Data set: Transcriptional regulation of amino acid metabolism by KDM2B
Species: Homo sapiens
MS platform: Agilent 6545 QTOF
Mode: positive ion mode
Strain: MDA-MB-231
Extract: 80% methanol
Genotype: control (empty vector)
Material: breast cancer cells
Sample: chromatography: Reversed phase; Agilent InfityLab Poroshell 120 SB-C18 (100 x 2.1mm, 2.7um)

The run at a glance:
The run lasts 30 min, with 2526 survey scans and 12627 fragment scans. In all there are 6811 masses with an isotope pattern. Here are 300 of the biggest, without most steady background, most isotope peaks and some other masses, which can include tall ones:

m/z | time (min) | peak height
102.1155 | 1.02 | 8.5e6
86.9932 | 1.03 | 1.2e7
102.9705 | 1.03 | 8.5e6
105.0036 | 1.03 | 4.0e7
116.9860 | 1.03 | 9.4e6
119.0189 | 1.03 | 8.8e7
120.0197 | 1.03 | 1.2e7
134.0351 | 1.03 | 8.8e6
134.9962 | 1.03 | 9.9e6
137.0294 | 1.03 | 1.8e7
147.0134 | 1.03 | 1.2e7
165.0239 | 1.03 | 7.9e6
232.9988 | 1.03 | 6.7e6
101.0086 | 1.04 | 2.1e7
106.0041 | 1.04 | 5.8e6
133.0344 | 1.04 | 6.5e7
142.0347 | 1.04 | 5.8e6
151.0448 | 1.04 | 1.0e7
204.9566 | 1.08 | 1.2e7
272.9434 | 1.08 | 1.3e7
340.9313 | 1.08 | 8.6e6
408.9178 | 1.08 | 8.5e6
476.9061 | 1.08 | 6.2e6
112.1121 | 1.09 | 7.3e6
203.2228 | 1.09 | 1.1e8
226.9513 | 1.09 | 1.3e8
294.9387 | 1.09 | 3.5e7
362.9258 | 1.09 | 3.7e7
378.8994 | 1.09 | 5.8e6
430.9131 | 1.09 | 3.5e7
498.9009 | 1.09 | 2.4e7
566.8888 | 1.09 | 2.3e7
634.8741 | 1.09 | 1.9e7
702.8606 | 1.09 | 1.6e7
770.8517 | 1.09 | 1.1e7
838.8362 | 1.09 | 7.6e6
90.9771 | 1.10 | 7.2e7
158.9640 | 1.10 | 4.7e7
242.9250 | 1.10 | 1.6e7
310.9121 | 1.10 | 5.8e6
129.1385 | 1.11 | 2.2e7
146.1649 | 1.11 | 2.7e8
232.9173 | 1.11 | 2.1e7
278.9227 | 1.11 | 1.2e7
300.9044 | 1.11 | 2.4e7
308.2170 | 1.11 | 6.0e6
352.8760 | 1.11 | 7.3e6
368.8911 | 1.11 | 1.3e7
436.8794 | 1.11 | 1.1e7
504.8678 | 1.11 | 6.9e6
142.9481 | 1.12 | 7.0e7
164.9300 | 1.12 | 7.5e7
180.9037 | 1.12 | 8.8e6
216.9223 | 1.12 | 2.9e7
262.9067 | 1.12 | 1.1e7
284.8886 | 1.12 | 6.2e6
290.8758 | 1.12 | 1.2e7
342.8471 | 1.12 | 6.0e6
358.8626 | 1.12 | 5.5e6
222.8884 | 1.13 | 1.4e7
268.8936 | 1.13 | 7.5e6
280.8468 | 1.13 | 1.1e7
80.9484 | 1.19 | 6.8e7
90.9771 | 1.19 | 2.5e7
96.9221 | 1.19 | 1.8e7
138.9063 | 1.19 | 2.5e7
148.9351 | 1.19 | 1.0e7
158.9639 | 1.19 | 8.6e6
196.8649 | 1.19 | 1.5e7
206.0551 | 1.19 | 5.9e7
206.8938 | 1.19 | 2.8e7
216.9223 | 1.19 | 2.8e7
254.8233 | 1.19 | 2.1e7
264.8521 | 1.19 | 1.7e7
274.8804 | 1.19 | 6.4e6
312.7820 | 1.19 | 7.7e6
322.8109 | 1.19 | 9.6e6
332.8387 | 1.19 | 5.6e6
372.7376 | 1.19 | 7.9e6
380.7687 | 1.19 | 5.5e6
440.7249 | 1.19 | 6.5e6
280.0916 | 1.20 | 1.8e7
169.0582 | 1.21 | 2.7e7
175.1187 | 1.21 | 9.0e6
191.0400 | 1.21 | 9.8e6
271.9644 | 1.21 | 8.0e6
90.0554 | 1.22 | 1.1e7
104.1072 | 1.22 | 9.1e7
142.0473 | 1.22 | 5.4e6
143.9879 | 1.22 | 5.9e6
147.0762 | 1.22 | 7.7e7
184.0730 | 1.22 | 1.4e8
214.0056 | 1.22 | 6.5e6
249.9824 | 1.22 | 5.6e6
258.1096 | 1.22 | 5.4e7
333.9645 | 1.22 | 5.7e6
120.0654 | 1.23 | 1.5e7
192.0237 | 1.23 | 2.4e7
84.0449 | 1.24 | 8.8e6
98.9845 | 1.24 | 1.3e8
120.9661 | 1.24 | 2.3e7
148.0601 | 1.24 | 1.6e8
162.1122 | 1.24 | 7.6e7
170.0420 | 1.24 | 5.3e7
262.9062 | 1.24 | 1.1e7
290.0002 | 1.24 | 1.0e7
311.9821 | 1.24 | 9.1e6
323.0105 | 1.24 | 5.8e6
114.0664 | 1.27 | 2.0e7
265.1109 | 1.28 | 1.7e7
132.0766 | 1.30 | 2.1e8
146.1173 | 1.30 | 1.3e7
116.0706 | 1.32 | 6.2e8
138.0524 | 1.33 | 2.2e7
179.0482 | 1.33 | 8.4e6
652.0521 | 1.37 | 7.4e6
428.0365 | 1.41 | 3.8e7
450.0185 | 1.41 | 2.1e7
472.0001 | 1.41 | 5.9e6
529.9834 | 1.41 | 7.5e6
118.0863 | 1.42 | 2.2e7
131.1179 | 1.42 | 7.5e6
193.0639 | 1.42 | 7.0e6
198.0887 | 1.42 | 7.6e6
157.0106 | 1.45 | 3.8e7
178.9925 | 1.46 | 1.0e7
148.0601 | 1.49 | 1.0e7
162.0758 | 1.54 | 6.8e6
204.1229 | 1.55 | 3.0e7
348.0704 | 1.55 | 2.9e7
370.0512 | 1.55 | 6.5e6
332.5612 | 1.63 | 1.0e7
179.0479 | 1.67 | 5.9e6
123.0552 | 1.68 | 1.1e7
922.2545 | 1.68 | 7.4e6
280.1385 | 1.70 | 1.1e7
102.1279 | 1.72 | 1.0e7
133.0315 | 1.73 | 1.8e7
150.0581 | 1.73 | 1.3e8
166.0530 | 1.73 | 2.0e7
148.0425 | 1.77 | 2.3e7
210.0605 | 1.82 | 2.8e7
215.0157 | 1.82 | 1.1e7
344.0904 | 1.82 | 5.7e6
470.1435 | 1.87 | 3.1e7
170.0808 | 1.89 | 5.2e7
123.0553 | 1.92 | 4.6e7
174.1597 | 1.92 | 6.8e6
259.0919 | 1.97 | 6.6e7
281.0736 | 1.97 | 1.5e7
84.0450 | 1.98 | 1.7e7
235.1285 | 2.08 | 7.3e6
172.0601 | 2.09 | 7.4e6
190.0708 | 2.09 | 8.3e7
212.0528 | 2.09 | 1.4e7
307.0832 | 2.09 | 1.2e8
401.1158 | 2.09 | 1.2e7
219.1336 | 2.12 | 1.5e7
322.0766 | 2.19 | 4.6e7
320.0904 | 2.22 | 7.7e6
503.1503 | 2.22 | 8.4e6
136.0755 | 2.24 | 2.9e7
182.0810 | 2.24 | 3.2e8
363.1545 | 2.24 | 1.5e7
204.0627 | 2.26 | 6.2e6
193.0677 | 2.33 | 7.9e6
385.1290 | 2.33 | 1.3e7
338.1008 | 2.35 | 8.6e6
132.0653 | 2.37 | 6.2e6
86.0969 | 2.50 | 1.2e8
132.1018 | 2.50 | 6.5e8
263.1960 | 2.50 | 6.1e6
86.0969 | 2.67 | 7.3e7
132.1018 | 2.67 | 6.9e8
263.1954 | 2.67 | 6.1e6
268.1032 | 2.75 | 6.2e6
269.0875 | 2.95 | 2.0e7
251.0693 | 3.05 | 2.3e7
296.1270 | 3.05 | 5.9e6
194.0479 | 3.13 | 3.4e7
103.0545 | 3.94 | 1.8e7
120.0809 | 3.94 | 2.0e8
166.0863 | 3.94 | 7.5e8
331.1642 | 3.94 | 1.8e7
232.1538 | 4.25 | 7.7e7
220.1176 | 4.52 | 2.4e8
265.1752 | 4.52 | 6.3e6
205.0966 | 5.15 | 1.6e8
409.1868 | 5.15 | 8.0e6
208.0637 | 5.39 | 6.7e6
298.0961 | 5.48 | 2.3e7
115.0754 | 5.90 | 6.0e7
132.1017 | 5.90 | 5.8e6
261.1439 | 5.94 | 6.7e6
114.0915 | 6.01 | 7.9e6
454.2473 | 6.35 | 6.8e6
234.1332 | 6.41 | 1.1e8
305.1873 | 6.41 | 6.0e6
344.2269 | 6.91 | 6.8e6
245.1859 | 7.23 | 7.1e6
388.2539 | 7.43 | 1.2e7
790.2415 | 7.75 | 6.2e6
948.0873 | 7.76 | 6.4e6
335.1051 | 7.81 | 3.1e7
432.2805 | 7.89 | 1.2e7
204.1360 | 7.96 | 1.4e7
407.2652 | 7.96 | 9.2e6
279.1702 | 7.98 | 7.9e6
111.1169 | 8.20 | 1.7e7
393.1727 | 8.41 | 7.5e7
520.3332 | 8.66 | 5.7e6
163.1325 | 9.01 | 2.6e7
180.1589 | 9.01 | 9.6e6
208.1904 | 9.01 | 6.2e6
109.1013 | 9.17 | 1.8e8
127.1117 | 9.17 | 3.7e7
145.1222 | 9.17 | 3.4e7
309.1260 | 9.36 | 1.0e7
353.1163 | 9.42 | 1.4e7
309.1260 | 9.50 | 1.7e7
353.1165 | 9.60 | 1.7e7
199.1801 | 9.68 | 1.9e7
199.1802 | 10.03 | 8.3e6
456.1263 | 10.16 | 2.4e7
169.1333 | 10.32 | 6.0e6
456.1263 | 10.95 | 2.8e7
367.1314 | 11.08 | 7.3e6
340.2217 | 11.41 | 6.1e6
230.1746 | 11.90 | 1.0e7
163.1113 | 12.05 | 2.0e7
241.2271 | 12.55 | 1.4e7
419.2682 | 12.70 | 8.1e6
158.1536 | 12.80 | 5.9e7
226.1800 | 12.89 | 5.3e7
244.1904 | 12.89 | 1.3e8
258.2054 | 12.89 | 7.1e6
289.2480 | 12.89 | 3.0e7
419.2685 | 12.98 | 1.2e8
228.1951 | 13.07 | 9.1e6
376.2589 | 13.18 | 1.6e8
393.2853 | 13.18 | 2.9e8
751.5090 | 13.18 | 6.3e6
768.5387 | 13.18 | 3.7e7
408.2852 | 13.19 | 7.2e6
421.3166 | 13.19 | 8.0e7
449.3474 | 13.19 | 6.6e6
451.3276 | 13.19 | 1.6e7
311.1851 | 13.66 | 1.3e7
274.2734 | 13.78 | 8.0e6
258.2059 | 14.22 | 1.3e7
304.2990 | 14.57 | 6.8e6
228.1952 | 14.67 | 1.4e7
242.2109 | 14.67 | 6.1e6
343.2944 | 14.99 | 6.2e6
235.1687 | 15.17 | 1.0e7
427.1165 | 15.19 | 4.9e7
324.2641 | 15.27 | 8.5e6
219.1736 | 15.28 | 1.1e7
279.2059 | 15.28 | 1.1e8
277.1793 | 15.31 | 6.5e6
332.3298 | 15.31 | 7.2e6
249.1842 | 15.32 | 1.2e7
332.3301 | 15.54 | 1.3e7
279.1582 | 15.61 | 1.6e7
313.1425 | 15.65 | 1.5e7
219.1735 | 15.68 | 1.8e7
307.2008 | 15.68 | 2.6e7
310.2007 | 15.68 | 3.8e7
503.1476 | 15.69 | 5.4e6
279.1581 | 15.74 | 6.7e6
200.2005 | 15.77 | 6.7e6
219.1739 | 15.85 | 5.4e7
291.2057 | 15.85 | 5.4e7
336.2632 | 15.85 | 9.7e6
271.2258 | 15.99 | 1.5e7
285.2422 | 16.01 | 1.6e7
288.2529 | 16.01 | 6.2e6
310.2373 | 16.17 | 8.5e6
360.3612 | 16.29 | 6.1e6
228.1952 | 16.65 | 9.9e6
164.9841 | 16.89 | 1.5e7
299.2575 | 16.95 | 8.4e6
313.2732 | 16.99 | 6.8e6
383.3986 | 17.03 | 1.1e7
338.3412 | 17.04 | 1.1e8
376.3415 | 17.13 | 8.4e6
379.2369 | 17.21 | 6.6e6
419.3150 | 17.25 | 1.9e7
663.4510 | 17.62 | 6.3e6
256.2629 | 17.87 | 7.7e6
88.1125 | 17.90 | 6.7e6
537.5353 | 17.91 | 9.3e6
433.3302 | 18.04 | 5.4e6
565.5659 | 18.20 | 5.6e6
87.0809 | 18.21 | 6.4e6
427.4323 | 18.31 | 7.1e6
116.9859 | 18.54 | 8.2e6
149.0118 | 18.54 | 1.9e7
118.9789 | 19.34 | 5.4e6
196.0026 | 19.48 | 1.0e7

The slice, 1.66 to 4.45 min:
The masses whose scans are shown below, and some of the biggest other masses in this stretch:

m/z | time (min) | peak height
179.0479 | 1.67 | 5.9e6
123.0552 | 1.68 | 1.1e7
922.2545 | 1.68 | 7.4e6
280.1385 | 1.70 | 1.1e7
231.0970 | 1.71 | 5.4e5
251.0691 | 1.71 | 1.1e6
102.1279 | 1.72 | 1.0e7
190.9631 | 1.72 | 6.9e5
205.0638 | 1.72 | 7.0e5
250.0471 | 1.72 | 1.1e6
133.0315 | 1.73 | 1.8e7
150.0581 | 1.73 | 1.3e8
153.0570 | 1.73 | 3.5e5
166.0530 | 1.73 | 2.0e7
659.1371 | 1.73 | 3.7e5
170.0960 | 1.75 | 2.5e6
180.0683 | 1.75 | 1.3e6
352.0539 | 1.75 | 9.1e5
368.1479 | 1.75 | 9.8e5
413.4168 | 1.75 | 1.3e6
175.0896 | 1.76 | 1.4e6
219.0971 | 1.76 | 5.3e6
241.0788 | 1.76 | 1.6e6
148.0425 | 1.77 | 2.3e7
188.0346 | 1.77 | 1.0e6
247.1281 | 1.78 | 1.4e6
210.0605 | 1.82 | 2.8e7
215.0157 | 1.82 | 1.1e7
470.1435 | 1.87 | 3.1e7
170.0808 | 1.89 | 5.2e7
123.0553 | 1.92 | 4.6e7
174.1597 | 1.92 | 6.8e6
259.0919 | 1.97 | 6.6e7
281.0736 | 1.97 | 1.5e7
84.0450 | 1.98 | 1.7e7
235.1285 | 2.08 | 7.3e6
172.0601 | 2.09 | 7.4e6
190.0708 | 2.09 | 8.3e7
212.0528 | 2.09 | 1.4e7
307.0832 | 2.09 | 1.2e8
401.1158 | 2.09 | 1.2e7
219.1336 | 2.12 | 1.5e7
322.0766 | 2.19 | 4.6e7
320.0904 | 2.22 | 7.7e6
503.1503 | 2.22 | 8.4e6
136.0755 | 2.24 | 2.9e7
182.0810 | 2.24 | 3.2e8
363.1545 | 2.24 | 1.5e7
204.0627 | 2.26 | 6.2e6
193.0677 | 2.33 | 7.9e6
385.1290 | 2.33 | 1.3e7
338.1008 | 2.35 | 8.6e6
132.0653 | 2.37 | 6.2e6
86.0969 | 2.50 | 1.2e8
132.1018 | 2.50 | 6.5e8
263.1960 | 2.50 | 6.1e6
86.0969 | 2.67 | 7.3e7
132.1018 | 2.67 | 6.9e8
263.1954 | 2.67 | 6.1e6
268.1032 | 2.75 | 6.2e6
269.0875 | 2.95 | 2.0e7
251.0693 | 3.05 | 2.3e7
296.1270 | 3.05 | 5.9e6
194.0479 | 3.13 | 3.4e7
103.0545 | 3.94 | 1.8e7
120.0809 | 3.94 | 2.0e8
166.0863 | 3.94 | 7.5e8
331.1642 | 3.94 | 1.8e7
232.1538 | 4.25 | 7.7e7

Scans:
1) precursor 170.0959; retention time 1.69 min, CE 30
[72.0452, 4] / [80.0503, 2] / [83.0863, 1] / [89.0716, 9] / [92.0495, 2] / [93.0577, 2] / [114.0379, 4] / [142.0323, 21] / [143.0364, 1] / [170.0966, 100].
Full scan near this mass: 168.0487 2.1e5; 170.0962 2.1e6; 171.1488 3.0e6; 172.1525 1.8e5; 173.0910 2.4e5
Ion formula C12H12N+; adduct and structure open. This scan alone may not settle the call.

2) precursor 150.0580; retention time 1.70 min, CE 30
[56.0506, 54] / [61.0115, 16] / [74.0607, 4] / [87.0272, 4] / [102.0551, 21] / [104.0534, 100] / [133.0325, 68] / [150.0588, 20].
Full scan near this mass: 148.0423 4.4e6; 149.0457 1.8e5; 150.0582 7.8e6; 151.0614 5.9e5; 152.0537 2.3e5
Level 2: Methionine | C5H11NO2S | [M+H]+ | C(CC(N)C(=O)O)SC.
Assigned peaks: 56.0506: C3H6N+; 61.0115: C2H5S+; 74.0607: C3H8NO+; 87.0272: C4H7S+; 102.0551: C4H8NO2+; 104.0534: C4H10NS+; 133.0325: C5H9O2S+; 150.0588: C5H12NO2S+ (precursor)

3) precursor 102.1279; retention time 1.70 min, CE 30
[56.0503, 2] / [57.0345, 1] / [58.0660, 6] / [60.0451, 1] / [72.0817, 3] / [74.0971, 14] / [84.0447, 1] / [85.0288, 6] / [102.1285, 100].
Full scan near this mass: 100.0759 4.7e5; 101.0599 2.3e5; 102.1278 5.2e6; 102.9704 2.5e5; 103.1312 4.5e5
Ion C6H16N+, likely [M+H]+ of C6H15N; structure open. Likely class: Organonitrogen compounds.
Assigned peaks: 58.0660: C3H8N+; 72.0817: C4H10N+; 74.0971: C4H12N+; 102.1285: C6H16N+ (precursor)
Structure candidates for C6H15N [M+H]+, most likely first: Triethylamine, CCN(CC)CC 0.52; hexylamine, CCCCCCN 0.05; other 0.43

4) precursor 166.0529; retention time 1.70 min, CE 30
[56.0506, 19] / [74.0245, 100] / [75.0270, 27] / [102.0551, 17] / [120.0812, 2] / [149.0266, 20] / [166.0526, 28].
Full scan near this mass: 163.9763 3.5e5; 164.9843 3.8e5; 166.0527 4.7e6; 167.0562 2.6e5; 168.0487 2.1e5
[M+H]+ of Methionine sulfoxide (C5H11NO3S); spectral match. CS(=O)CCC(N)C(=O)O.
Assigned peaks: 56.0506: C3H6N+; 74.0245: C2H4NO2+; 102.0551: C4H8NO2+; 149.0266: C5H9O3S+; 166.0526: C5H12NO3S+ (precursor)

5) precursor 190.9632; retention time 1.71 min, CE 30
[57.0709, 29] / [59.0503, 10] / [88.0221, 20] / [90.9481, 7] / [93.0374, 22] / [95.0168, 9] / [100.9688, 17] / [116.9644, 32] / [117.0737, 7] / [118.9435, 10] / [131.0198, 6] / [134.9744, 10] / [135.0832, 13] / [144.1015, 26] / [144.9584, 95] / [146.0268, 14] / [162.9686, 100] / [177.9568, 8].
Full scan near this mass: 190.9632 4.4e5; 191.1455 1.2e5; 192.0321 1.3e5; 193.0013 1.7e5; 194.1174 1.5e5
Probably not a sample metabolite as such: iron adduct ion, FeC4H7O5+.

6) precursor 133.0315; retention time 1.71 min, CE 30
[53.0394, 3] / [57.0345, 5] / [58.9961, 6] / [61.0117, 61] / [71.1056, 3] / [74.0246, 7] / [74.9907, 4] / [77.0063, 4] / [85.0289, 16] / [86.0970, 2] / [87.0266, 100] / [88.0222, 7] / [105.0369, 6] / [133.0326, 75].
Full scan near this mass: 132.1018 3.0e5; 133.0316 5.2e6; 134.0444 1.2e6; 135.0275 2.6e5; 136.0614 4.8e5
Elutes with scan 2, and together they fit one molecule, C5H11NO2S, as [M+H]+ there and [M+H-NH3]+ here. So this ion is probably C5H9O2S+.
Assigned peaks: 57.0345: C3H5O+; 58.9961: C2H3S+; 61.0117: C2H5S+; 74.9907: C2H3OS+; 85.0289: C4H5O2+; 87.0266: C4H7S+; 105.0369: C4H9OS+; 133.0326: C5H9O2S+ (precursor)

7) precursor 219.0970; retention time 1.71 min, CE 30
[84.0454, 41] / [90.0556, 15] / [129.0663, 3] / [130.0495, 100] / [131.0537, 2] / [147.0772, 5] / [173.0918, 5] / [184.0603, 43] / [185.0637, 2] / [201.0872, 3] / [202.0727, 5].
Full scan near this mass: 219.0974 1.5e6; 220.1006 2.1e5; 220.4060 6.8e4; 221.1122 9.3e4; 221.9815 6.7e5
Ion C8H15N2O5+, likely [M+H]+ of C8H14N2O5; structure open.
Assigned peaks: 84.0454: C4H6NO+; 90.0556: C3H8NO2+; 130.0495: C5H8NO3+; 147.0772: C5H11N2O3+; 173.0918: C7H13N2O3+; 184.0603: C8H10NO4+; 202.0727: C8H12NO5+
Structure candidates for C8H14N2O5 [M+H]+, most likely first: N-lactoylglutamine, CC(O)C(=O)NC(CCC(N)=O)C(=O)O 0.49; other 0.51

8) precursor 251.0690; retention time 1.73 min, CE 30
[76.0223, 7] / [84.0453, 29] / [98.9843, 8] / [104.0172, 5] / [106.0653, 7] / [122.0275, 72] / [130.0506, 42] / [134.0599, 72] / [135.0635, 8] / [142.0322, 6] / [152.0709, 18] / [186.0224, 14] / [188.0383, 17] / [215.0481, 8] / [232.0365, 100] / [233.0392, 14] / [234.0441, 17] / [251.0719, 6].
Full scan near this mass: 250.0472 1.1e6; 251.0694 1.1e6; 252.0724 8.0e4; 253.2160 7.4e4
Ion formula C8H15N2O5S+; adduct and structure open.
Assigned peaks: 76.0223: C2H6NS+; 84.0453: C4H6NO+; 104.0172: C3H6NOS+; 106.0653: C7H8N+; 122.0275: C3H8NO2S+; 130.0506: C5H8NO3+; 134.0599: C8H8NO+; 142.0322: C6H8NOS+; 152.0709: C8H10NO2+; 186.0224: C7H8NO3S+; 188.0383: C7H10NO3S+; 234.0441: C8H12NO5S+; 251.0719: C8H15N2O5S+ (precursor)

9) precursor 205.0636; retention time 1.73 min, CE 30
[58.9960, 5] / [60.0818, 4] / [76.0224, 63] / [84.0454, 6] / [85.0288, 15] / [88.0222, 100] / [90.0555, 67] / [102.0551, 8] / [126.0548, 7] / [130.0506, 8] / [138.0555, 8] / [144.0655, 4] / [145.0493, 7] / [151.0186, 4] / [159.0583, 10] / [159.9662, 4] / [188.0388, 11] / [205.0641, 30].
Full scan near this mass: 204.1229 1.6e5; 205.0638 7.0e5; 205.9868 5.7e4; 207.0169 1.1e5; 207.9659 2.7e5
[M+H]+ of C7H12N2O3S; probably 2-(1,3-thiazolidine-4-carbonylamino)propanoic acid, CC(NC(=O)C1CSCN1)C(=O)O or a near isomer.
Assigned peaks: 58.9960: C2H3S+; 76.0224: C2H6NS+; 84.0454: C4H6NO+; 85.0288: C4H5O2+; 88.0222: C3H6NS+; 90.0555: C3H8NO2+; 102.0551: C4H8NO2+; 126.0548: C6H8NO2+; 130.0506: C5H8NO3+; 138.0555: C7H8NO2+; 144.0655: C6H10NO3+; 151.0186: C3H7N2O3S+; 159.0583: C6H11N2OS+; 188.0388: C7H10NO3S+; 205.0641: C7H13N2O3S+ (precursor)

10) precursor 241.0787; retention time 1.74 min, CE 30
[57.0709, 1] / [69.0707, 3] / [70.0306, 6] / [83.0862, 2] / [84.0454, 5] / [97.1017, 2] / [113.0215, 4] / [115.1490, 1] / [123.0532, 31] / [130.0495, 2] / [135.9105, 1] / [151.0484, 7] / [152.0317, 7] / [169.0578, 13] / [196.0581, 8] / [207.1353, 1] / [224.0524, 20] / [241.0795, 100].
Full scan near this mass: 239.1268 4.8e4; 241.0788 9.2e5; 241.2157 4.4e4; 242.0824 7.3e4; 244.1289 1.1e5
Elutes with scan 7, and together they fit one molecule, C8H14N2O5, as [M+H]+ there and [M+Na]+ here. [M+Na]+ of C8H14N2O5; best candidate, uncertain: N-lactoylglutamine, CC(O)C(=O)NC(CCC(N)=O)C(=O)O. Likely class: Carboxylic acids and derivatives.
Assigned peaks: 57.0709: C4H9+; 69.0707: C5H9+; 83.0862: C6H11+; 84.0454: C4H6NO+; 97.1017: C7H13+; 113.0215: C3H6NaO3+; 123.0532: C4H8N2NaO+; 130.0495: C5H8NO3+; 151.0484: C5H8N2NaO2+; 152.0317: C5H7NNaO3+; 196.0581: C7H11NNaO4+; 241.0795: C8H14N2NaO5+ (precursor)
Structure candidates for C8H14N2O5 [M+Na]+, most likely first: N-lactoylglutamine, CC(O)C(=O)NC(CCC(N)=O)C(=O)O 0.66; other 0.34

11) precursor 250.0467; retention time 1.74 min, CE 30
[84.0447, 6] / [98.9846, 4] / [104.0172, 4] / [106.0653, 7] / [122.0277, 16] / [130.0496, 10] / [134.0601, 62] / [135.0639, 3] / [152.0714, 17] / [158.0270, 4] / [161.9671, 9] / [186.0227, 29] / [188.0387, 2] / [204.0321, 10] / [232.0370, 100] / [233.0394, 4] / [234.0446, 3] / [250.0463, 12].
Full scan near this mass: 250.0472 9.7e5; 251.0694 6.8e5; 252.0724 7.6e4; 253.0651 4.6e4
Ion C8H13NO6P+, likely [M+H]+ of C8H12NO6P; structure open.
Assigned peaks: 84.0447: C4H6NO+; 106.0653: C7H8N+; 130.0496: C5H8NO3+; 134.0601: C8H8NO+; 152.0714: C8H10NO2+; 232.0370: C8H11NO5P+; 250.0463: C8H13NO6P+ (precursor)
Structure candidates for C8H12NO6P [M+H]+, most likely first: Pyridoxine phosphate, Cc1ncc(COP(=O)(O)O)c(CO)c1O 0.47; Cc1ccc(C(=O)O)n1CCOP(=O)(O)O (in silico) 0.03; other 0.50

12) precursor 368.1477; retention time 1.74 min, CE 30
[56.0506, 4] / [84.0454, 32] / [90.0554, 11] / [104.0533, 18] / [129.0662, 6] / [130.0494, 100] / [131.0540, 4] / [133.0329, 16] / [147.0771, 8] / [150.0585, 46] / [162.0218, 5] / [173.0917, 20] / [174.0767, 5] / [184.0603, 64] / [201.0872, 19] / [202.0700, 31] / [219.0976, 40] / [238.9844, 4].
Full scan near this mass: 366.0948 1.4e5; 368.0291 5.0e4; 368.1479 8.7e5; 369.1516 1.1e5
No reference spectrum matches. Formula: undetermined. Fragments with one fitting formula: 174.0767 C7H12NO4+, 147.0771 C5H11N2O3+, 129.0662 C5H9N2O2+, 90.0554 C3H8NO2+.

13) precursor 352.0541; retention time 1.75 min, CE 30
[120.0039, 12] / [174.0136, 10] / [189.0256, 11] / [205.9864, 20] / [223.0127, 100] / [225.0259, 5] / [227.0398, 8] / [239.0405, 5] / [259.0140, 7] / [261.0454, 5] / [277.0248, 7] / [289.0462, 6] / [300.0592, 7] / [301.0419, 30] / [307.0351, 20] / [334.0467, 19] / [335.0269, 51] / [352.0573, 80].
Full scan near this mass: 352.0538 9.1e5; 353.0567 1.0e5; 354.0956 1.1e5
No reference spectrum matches. Formula: undetermined. Neutral losses: H2O to 334.0467, CH3NO to 307.0351, C5H7NO3 to 223.0127.

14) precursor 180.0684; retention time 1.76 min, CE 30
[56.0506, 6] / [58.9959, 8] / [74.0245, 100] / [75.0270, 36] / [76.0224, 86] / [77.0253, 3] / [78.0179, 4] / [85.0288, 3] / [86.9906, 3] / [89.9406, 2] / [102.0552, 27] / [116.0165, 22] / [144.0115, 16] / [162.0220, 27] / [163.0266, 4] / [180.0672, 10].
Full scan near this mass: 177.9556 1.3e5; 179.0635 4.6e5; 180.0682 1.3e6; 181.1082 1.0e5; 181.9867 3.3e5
Ion C6H14NO3S+, likely [M+H]+ of C6H13NO3S; structure open. Likely class: Carboxylic acids and derivatives.
Assigned peaks: 56.0506: C3H6N+; 58.9959: C2H3S+; 74.0245: C2H4NO2+; 76.0224: C2H6NS+; 78.0179: CH4NO3+; 102.0552: C4H8NO2+; 116.0165: C4H6NOS+

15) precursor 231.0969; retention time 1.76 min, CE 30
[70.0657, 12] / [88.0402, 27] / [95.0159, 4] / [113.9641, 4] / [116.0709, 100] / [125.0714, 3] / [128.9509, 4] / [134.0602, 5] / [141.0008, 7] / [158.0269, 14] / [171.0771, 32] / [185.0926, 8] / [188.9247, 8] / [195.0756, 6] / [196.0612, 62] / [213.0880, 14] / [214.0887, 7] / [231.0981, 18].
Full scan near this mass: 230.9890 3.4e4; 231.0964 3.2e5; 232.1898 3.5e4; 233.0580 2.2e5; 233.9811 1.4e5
[M+H]+ of C9H14N2O5; probably Aspartyl-proline, NC(CC(=O)O)C(=O)N1CCCC1C(=O)O or a near isomer. Likely class: Carboxylic acids and derivatives.
Assigned peaks: 70.0657: C4H8N+; 88.0402: C3H6NO2+; 116.0709: C5H10NO2+; 134.0602: C8H8NO+; 171.0771: C7H11N2O3+; 185.0926: C8H13N2O3+; 196.0612: C9H10NO4+; 213.0880: C9H13N2O4+; 231.0981: C9H15N2O5+ (precursor)

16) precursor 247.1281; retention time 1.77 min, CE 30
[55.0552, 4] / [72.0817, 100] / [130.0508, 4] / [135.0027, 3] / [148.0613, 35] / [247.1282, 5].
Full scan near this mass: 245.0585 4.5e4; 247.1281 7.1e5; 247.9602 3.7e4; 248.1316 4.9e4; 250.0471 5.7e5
[M+H]+, C10H18N2O5, N(C(=O)C(N)C(C)C)C(CCC(=O)O)C(=O)O, Val-Glu [level 2].
Assigned peaks: 55.0552: C4H7+; 72.0817: C4H10N+ valine immonium; 130.0508: C5H8NO3+; 148.0613: C5H10NO4+; 247.1282: C10H19N2O5+ (precursor)

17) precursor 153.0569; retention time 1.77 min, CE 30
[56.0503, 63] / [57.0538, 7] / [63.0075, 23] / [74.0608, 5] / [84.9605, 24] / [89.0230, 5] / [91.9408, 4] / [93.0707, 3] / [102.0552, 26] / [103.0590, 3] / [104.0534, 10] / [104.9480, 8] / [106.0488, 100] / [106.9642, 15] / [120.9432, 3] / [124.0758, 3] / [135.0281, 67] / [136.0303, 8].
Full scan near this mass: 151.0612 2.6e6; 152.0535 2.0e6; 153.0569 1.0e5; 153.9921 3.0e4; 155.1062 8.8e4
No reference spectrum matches. Formula: undetermined.

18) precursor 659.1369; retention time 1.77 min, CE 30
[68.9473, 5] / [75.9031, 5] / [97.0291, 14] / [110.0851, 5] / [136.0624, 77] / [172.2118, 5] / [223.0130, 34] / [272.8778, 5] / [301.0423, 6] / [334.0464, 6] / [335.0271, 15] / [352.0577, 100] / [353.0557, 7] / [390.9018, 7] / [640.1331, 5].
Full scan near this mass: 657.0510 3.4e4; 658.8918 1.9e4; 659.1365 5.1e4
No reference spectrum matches. Formula: undetermined. Fragments with one fitting formula: 136.0624 C5H6N5+, 97.0291 C5H5O2+. Possible markers: 136.0624 (protonated adenine).

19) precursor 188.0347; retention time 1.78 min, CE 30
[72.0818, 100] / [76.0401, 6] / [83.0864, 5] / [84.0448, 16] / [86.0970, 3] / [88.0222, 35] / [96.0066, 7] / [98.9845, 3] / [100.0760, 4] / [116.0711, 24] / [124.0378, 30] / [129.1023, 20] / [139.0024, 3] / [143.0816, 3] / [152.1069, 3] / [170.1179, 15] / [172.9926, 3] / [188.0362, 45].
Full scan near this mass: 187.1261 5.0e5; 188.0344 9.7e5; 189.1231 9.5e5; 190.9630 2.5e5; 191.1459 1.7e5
[M+Na]+ of C5H11NO3S; best candidate, uncertain: Methionine sulfoxide, C[S+]([O-])CCC(N)C(=O)O.
Assigned peaks: 72.0818: C4H10N+; 76.0401: C2H6NO2+; 84.0448: C4H6NO+; 88.0222: C3H6NS+; 96.0066: C2H3NNaO2+; 116.0711: C5H10NO2+; 124.0378: C4H7NNaO2+; 188.0362: C5H11NNaO3S+ (precursor)
Structure candidates for C5H11NO3S [M+Na]+, most likely first: Methionine sulfoxide, C[S+]([O-])CCC(N)C(=O)O 0.64; other 0.36

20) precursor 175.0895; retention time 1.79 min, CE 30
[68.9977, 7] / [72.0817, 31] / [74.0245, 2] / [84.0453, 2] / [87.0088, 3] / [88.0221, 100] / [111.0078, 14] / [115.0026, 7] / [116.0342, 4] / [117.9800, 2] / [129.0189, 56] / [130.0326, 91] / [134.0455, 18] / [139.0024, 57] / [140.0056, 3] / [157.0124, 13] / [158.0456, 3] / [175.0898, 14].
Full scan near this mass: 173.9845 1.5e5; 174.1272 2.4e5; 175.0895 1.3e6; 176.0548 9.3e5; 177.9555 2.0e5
[M+H]+ of C7H14N2OS; best candidate, uncertain: N,N-dimethylmorpholine-4-carbothioamide, CN(C)C(=S)N1CCOCC1. This scan alone may not settle the call.
Assigned peaks: 72.0817: C4H10N+; 88.0221: C3H6NS+; 130.0326: C5H8NOS+; 175.0898: C7H15N2OS+ (precursor)
Structure candidates for C7H14N2OS [M+H]+, most likely first: N,N-dimethylmorpholine-4-carbothioamide, CN(C)C(=S)N1CCOCC1 0.55; other 0.45

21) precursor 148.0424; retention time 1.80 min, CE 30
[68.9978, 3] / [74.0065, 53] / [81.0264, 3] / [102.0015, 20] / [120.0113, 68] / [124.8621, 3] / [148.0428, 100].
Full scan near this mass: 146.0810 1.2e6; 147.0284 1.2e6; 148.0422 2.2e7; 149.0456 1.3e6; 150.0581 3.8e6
Ion formula C5H10NO2S+; adduct and structure open.
Assigned peaks: 68.9978: C3HO2+; 74.0065: C2H4NS+; 102.0015: C3H4NOS+; 120.0113: C3H6NO2S+; 148.0428: C5H10NO2S+ (precursor)

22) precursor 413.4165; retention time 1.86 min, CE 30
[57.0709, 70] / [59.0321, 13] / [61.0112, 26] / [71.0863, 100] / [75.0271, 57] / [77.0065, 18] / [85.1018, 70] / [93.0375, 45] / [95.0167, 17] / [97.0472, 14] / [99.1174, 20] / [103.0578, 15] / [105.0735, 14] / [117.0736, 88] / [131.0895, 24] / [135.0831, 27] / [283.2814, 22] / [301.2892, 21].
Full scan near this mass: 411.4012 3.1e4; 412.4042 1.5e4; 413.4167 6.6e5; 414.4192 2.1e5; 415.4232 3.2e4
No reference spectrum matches. Formula: undetermined. Fragments with one fitting formula: 99.1174 C7H15+, 85.1018 C6H13+, 71.0863 C5H11+.

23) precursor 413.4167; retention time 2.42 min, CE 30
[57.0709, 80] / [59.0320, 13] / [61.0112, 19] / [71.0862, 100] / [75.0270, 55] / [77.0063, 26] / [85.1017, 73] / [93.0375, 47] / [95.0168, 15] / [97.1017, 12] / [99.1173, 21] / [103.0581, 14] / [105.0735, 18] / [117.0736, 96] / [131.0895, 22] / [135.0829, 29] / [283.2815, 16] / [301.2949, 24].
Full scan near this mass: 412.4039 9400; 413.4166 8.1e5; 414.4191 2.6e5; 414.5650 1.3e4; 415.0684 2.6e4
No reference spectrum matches. Formula: undetermined. Fragments with one fitting formula: 99.1173 C7H15+, 97.1017 C7H13+, 85.1017 C6H13+, 71.0862 C5H11+.

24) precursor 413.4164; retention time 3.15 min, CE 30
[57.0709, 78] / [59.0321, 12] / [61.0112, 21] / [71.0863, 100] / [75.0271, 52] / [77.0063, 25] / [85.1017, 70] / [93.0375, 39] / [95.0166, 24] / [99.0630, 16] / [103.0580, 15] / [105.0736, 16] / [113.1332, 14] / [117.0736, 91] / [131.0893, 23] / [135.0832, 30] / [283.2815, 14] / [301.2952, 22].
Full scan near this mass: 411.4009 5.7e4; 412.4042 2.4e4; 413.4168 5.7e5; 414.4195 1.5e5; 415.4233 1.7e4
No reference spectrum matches. Formula: undetermined. Fragments with one fitting formula: 113.1332 C8H17+, 85.1017 C6H13+, 71.0863 C5H11+.

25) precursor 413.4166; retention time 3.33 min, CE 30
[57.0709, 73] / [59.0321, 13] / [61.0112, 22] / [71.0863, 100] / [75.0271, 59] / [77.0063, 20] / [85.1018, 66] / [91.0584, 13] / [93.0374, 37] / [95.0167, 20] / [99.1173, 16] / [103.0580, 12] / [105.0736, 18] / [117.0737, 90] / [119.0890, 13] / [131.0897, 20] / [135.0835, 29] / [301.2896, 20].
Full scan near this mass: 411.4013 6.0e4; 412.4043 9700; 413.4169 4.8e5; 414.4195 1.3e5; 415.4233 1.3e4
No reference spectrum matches. Formula: undetermined. Fragments with one fitting formula: 99.1173 C7H15+, 85.1018 C6H13+, 71.0863 C5H11+.

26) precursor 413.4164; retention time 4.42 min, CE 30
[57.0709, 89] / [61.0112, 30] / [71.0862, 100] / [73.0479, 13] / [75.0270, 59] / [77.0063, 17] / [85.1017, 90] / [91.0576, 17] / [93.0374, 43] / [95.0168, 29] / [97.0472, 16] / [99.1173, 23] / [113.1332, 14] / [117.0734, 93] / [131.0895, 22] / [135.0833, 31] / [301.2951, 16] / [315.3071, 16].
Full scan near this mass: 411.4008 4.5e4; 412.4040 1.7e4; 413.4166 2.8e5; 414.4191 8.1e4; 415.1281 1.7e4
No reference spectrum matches. Formula: undetermined. Fragments with one fitting formula: 113.1332 C8H17+, 99.1173 C7H15+, 85.1017 C6H13+, 71.0862 C5H11+.

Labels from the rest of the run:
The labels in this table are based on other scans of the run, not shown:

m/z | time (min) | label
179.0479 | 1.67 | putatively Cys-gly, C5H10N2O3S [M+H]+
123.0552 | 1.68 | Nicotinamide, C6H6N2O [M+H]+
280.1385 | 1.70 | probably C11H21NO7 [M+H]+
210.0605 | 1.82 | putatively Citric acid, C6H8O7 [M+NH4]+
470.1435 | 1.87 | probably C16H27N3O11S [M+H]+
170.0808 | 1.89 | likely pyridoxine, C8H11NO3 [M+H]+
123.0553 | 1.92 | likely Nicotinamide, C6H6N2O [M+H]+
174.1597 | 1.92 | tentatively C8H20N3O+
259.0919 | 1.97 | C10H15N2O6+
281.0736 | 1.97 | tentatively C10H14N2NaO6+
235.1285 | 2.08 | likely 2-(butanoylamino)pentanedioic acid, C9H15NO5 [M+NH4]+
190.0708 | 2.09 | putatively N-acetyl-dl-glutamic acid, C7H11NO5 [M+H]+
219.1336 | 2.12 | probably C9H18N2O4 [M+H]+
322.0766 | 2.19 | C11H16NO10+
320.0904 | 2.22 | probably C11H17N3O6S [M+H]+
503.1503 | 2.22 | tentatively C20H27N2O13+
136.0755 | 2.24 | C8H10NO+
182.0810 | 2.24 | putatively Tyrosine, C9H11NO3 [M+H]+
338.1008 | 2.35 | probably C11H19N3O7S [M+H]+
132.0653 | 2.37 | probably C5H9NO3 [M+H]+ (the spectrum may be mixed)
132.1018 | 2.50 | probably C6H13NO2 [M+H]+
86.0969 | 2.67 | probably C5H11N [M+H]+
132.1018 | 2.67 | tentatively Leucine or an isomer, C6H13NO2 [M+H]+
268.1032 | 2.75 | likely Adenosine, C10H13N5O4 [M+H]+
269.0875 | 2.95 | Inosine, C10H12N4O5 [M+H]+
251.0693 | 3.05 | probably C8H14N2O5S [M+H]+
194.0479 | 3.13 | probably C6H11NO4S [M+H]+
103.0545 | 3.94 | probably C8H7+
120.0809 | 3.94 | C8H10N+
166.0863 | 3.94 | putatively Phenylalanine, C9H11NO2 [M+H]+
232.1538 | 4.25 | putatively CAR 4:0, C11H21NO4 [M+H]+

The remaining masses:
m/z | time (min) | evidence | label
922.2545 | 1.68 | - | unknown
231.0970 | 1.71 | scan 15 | likely Aspartyl-proline or an isomer, C9H14N2O5 [M+H]+
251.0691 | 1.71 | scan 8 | C8H15N2O5S+
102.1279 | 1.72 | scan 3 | probably C6H15N [M+H]+
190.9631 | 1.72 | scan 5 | probably an iron adduct ion
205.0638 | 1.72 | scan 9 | likely 2-(1,3-thiazolidine-4-carbonylamino)propanoic acid or an isomer, C7H12N2O3S [M+H]+
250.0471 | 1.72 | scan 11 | probably C8H12NO6P [M+H]+
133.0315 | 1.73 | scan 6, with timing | probably [M+H-NH3]+ of the molecule that gives 150.0581 (putatively Methionine)
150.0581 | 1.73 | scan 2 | putatively Methionine, C5H11NO2S [M+H]+
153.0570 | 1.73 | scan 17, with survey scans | probably an isotope peak of 150.0581
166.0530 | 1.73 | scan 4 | putatively Methionine sulfoxide, C5H11NO3S [M+H]+
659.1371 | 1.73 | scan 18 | unknown
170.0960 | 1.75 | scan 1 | probably C12H12N+
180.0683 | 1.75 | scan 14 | probably C6H13NO3S [M+H]+
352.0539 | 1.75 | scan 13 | unknown
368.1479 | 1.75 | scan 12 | unknown
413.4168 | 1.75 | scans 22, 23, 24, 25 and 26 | unknown
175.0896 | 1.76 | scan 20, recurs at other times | tentatively N,N-dimethylmorpholine-4-carbothioamide, C7H14N2OS [M+H]+ (perhaps background, or a peak's tail)
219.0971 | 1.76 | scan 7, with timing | probably [M+H]+ of the molecule that gives 241.0788 (tentatively N-lactoylglutamine)
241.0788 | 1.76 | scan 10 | tentatively N-lactoylglutamine, C8H14N2O5 [M+Na]+
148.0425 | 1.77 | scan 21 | C5H10NO2S+
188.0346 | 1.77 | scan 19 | tentatively Methionine sulfoxide, C5H11NO3S [M+Na]+
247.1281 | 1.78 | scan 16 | putatively Val-Glu, C10H18N2O5 [M+H]+
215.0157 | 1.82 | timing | probably [M+Na]+ of the molecule that gives 210.0605 (putatively Citric acid)
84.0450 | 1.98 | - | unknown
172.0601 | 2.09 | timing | probably [M+H-H2O]+ of the molecule that gives 190.0708 (putatively N-acetyl-dl-glutamic acid)
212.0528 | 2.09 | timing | probably [M+Na]+ of the molecule that gives 190.0708 (putatively N-acetyl-dl-glutamic acid)
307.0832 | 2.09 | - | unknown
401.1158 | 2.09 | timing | probably [2M+Na]+ of the molecule that gives 190.0708 (putatively N-acetyl-dl-glutamic acid)
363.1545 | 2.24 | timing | probably [2M+H]+ of the molecule that gives 182.0810 (putatively Tyrosine)
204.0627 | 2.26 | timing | probably [M+Na]+ of the molecule that gives 182.0810 (putatively Tyrosine)
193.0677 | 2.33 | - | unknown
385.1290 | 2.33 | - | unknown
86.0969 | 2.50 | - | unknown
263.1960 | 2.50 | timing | probably [2M+H]+ of the molecule that gives 132.1018 (C6H13NO2)
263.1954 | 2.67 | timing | probably [2M+H]+ of the molecule that gives 132.1018 (tentatively Leucine or an isomer)
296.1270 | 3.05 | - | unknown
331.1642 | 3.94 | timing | probably [2M+H]+ of the molecule that gives 166.0863 (putatively Phenylalanine)

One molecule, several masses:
- At 1.73 min, 2 masses probably come from one molecule, putatively Methionine (C5H11NO2S): 150.0581 [M+H]+ and 133.0315 [M+H-NH3]+.
- At 1.76 min, 2 masses probably come from one molecule, tentatively N-lactoylglutamine (C8H14N2O5): 241.0788 [M+Na]+ and 219.0971 [M+H]+.
- At 1.82 min, 2 masses probably come from one molecule, putatively Citric acid (C6H8O7): 210.0605 [M+NH4]+ and 215.0157 [M+Na]+.
- At 2.09 min, 4 masses probably come from one molecule, putatively N-acetyl-dl-glutamic acid (C7H11NO5): 190.0708 [M+H]+, 212.0528 [M+Na]+, 172.0601 [M+H-H2O]+ and 401.1158 [2M+Na]+.
- At 2.24 min, 3 masses probably come from one molecule, putatively Tyrosine (C9H11NO3): 182.0810 [M+H]+, 204.0627 [M+Na]+ and 363.1545 [2M+H]+.
- At 2.50 min, 2 masses probably come from one molecule, C6H13NO2: 132.1018 [M+H]+ and 263.1960 [2M+H]+.
- At 2.67 min, 2 masses probably come from one molecule, tentatively Leucine or an isomer (C6H13NO2): 132.1018 [M+H]+ and 263.1954 [2M+H]+.
- At 3.94 min, 2 masses probably come from one molecule, putatively Phenylalanine (C9H11NO2): 166.0863 [M+H]+ and 331.1642 [2M+H]+.